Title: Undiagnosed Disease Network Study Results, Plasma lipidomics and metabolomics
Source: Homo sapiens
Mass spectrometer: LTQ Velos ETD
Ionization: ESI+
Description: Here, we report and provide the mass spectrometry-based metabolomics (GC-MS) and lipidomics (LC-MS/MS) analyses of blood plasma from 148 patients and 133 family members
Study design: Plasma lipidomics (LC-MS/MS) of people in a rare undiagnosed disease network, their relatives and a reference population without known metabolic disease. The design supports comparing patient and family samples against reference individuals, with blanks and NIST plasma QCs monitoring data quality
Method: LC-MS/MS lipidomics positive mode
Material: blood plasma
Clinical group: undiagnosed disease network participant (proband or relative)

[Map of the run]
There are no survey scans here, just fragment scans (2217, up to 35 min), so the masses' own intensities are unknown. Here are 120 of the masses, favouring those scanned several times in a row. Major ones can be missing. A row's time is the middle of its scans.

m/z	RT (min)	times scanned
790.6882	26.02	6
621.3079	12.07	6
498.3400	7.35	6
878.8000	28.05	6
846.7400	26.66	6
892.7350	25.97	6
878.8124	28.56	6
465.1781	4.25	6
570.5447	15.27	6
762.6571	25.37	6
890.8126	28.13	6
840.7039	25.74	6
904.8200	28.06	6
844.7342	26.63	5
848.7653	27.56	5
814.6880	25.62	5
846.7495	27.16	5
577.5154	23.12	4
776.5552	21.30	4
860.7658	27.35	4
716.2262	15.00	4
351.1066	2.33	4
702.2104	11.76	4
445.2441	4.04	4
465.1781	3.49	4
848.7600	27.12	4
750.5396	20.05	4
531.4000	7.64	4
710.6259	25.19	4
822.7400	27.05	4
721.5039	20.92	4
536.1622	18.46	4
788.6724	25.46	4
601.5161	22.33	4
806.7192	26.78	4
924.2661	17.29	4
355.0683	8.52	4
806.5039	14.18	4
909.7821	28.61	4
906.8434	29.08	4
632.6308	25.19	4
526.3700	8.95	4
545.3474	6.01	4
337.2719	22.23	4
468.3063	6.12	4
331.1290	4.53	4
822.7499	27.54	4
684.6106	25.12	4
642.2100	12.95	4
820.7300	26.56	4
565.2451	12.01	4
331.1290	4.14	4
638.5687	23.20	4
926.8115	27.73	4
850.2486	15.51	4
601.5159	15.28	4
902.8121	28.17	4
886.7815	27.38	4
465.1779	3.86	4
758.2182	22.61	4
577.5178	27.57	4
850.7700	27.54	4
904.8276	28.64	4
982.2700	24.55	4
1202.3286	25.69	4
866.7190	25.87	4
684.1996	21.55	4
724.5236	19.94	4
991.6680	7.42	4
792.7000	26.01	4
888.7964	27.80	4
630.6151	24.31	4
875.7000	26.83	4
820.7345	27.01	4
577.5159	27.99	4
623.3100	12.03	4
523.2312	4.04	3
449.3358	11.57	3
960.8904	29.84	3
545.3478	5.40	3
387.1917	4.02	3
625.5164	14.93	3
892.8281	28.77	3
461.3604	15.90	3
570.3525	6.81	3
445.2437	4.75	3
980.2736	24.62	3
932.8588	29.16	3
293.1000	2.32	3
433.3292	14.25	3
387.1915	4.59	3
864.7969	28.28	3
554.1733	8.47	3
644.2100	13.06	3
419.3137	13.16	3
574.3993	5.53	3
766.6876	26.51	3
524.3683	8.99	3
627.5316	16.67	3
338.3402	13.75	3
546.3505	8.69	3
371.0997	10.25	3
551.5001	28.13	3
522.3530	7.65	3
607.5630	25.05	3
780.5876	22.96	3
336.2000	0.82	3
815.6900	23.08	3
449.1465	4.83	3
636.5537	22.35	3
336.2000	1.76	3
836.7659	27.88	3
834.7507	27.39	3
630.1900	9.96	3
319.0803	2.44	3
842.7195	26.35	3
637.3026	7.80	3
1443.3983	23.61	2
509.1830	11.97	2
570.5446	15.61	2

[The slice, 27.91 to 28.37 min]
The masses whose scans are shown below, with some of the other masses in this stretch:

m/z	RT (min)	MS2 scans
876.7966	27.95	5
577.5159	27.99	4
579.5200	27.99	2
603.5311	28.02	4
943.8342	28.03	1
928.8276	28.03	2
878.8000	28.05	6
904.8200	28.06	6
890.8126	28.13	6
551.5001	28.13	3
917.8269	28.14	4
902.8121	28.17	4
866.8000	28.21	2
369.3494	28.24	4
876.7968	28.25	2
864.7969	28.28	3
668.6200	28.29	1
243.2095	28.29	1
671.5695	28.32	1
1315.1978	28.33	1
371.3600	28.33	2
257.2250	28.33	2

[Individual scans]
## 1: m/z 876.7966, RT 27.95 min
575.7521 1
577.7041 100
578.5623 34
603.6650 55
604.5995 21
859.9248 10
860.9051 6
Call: Best ion formula, uncertain: C55H106NO6+. A better scan would help confirm this. Confidence 0.77.
Peak assignments:
604.5995: C40H78NO2+

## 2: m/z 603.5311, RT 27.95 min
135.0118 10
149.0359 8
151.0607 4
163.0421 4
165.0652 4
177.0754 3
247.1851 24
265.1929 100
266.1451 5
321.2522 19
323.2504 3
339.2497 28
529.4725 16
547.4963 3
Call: Ion formula C39H71O4+; adduct and structure open. A better scan would help confirm this.

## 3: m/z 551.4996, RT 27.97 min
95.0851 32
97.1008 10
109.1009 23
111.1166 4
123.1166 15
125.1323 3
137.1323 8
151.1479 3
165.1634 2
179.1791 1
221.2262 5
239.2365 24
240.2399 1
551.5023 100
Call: Ion formula C35H67O4+; adduct and structure open. Confidence 1.00.
Peak assignments:
95.0851: C7H11+
97.1008: C7H13+
109.1009: C8H13+
111.1166: C8H15+
123.1166: C9H15+
125.1323: C9H17+
137.1323: C10H17+
151.1479: C11H19+
165.1634: C12H21+
221.2262: C16H29+
239.2365: C16H31O+
551.5023: precursor

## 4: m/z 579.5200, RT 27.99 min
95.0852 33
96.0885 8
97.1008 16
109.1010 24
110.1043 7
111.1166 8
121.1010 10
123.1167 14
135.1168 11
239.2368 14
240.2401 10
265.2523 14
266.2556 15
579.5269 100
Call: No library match. Formula candidates: C39H67N2O+, score 0.19. By mass alone: 135.1168 C10H15+, 123.1167 C9H15+, 121.1010 C9H13+, 111.1166 C8H15+, 109.1010 C8H13+, 97.1008 C7H13+, 95.0852 C7H11+.

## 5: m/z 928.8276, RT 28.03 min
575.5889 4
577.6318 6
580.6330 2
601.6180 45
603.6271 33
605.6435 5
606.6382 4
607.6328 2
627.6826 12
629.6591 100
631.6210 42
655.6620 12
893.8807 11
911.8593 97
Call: Best ion formula, uncertain: C59H110NO6+.

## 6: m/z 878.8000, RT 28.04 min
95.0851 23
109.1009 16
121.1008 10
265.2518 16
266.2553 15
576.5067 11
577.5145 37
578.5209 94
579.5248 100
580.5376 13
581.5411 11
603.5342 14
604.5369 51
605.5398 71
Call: Best ion formula, uncertain: C55H106NO6+. The selected precursor is its M+2 isotope peak.

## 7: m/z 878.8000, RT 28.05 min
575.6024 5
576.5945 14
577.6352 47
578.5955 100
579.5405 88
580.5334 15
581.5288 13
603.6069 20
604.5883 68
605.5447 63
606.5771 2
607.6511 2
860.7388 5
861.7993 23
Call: Best ion formula, uncertain: C55H106NO6+. The selected precursor is its M+2 isotope peak.

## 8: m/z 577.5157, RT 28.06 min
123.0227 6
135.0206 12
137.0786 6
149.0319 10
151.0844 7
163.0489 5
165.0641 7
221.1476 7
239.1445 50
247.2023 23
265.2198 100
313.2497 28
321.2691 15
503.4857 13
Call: Best ion formula, uncertain: C37H69O4+. A better scan would help confirm this.

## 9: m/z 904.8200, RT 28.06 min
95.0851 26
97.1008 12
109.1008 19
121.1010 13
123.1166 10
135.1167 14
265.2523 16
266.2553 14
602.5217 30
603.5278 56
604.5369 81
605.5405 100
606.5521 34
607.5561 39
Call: Ion formula C57H108NO6+; adduct and structure open. The selected precursor is its M+2 isotope peak.

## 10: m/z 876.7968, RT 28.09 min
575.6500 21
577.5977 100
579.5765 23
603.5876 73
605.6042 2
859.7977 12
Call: Ion formula C55H106NO6+; adduct and structure open. A better scan would help confirm this.

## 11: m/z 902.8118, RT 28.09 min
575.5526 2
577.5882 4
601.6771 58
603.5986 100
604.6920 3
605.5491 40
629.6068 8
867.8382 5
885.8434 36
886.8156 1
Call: Ion formula C57H108NO6+; adduct and structure open. A better scan would help confirm this.

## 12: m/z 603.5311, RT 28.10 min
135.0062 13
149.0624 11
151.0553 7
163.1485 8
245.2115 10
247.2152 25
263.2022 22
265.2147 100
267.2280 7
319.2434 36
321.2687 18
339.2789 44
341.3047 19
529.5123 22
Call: Best ion formula, uncertain: C39H71O4+. A better scan would help confirm this.

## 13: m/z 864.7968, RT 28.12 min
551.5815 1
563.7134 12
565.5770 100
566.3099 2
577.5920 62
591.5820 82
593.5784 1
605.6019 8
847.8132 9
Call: Ion formula C54H106NO6+; adduct and structure open. Confidence 0.98. Class: Glycerolipids. A better scan would help confirm this.
Peak assignments:
577.5920: C39H77O2+

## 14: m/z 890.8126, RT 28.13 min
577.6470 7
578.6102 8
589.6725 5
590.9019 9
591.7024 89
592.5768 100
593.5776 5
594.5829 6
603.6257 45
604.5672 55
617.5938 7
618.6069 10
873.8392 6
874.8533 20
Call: Ion C56H108NO6+, likely [M+NH4]+ of C56H104O6; structure open.

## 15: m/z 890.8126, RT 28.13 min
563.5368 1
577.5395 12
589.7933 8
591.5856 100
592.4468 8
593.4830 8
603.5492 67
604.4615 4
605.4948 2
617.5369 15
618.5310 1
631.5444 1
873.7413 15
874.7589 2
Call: Ion formula C56H108NO6+; adduct and structure open. A better scan would help confirm this. Much of the strong signal is not assigned to this ion.

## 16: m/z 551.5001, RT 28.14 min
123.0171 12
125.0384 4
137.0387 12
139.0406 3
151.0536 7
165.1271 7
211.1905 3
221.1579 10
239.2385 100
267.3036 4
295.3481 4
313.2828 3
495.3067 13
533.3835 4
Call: Best ion formula, uncertain: C35H67O4+.

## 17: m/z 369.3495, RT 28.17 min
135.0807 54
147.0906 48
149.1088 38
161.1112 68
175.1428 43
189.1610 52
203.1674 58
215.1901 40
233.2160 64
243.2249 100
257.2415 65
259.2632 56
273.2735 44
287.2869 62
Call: Best ion formula, uncertain: C27H45+. A better scan would help confirm this. Much of the strong signal is not assigned to this ion.

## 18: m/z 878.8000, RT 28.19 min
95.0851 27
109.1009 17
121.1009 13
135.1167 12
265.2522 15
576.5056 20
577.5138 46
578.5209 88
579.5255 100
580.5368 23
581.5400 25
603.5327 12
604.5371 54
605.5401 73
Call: Best ion formula, uncertain: C55H106NO6+. The selected precursor is its M+2 isotope peak.

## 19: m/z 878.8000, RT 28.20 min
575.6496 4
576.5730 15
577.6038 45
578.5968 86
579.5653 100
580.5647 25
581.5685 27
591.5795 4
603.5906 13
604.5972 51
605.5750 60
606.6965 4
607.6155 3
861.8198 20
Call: Best ion formula, uncertain: C55H106NO6+. The selected precursor is its M+2 isotope peak.

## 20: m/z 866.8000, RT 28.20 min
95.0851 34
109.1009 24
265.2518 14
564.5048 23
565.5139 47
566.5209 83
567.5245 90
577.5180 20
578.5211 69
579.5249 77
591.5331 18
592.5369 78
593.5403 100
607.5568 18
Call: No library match. No formula scored well. By mass alone: 109.1009 C8H13+, 95.0851 C7H11+.

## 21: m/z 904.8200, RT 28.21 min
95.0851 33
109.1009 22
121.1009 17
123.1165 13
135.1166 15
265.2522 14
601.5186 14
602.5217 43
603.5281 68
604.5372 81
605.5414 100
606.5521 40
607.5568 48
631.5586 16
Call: Best ion formula, uncertain: C57H108NO6+. The selected precursor is its M+2 isotope peak.

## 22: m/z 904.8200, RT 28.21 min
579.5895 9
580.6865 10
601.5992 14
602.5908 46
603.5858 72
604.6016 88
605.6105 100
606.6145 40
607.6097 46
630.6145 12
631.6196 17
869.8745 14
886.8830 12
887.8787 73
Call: Best ion formula, uncertain: C57H108NO6+. The selected precursor is its M+2 isotope peak.

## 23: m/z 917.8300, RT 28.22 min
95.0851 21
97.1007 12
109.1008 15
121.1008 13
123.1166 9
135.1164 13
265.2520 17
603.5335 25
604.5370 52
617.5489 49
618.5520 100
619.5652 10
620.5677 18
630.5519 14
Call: Best ion formula, uncertain: C58H110NO6+. The selected precursor is its M+1 isotope peak.

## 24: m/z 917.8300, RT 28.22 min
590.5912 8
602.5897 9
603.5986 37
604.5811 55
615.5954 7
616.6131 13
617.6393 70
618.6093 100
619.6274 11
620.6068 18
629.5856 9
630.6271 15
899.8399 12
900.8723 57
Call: Best ion formula, uncertain: C58H110NO6+. The selected precursor is its M+1 isotope peak.

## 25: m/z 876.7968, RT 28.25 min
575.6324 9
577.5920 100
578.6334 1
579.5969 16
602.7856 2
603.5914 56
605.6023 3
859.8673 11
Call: Ion formula C55H106NO6+; adduct and structure open. Confidence 0.96. Class: Glycerolipids. A better scan would help confirm this.
Peak assignments:
577.5920: C39H77O2+

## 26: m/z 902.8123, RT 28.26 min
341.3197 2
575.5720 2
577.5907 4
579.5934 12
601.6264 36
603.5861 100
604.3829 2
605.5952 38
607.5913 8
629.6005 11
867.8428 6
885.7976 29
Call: Best ion formula, uncertain: C57H108NO6+. A better scan would help confirm this.

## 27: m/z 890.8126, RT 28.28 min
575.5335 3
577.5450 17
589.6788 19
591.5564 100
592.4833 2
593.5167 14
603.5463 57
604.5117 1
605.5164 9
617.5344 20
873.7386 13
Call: Ion formula C56H108NO6+; adduct and structure open. Confidence 0.95. Class: Glycerolipids. A better scan would help confirm this.
Peak assignments:
617.5344: C39H71NO4+•

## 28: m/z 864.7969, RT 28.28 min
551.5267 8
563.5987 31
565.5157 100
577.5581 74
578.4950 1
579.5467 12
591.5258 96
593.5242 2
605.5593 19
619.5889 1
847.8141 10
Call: Best ion formula, uncertain: C54H106NO6+. A better scan would help confirm this.

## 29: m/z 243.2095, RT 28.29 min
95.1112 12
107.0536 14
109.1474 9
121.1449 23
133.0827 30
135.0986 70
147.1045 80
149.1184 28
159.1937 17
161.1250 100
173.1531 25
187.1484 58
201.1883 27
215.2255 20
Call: Ion formula C18H27+; adduct and structure open. A better scan would help confirm this. Much of the strong signal is not assigned to this ion.

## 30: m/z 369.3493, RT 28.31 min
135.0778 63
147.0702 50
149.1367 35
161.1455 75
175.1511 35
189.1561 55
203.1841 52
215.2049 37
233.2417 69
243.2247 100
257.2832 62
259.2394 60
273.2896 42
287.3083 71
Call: Best ion formula, uncertain: C27H45+. A better scan would help confirm this. Much of the strong signal is not assigned to this ion.

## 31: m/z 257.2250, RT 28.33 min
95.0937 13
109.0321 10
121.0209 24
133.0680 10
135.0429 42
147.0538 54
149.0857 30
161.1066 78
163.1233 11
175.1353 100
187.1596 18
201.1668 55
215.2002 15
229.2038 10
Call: Ion formula C19H29+; adduct and structure open. A better scan would help confirm this. Much of the strong signal is not assigned to this ion.

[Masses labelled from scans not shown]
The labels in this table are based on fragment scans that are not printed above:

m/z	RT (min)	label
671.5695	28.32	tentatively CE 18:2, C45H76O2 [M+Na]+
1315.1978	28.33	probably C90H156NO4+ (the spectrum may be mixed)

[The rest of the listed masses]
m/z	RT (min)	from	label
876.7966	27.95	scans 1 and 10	tentatively C55H106NO6+
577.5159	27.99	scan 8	tentatively C37H69O4+
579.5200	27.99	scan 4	no label
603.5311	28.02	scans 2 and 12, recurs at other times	probably C39H71O4+ (perhaps background, or a peak's tail)
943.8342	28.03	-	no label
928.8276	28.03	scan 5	tentatively C59H110NO6+
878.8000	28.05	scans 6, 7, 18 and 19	perhaps an isotope peak of C55H106NO6+
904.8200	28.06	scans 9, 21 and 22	perhaps an isotope peak of C57H108NO6+
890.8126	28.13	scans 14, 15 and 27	probably C56H104O6 [M+NH4]+
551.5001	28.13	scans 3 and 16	C35H67O4+
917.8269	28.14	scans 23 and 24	perhaps an isotope peak of C58H110NO6+
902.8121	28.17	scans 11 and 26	probably C57H108NO6+
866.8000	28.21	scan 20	no label
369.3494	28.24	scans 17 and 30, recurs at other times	tentatively C27H45+ (the spectrum may be mixed) (perhaps background, or a peak's tail)
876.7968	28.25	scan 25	probably C55H106NO6+
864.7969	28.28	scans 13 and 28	probably C54H106NO6+
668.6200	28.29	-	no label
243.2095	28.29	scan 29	probably C18H27+ (the spectrum may be mixed)
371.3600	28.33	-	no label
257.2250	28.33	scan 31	probably C19H29+ (the spectrum may be mixed)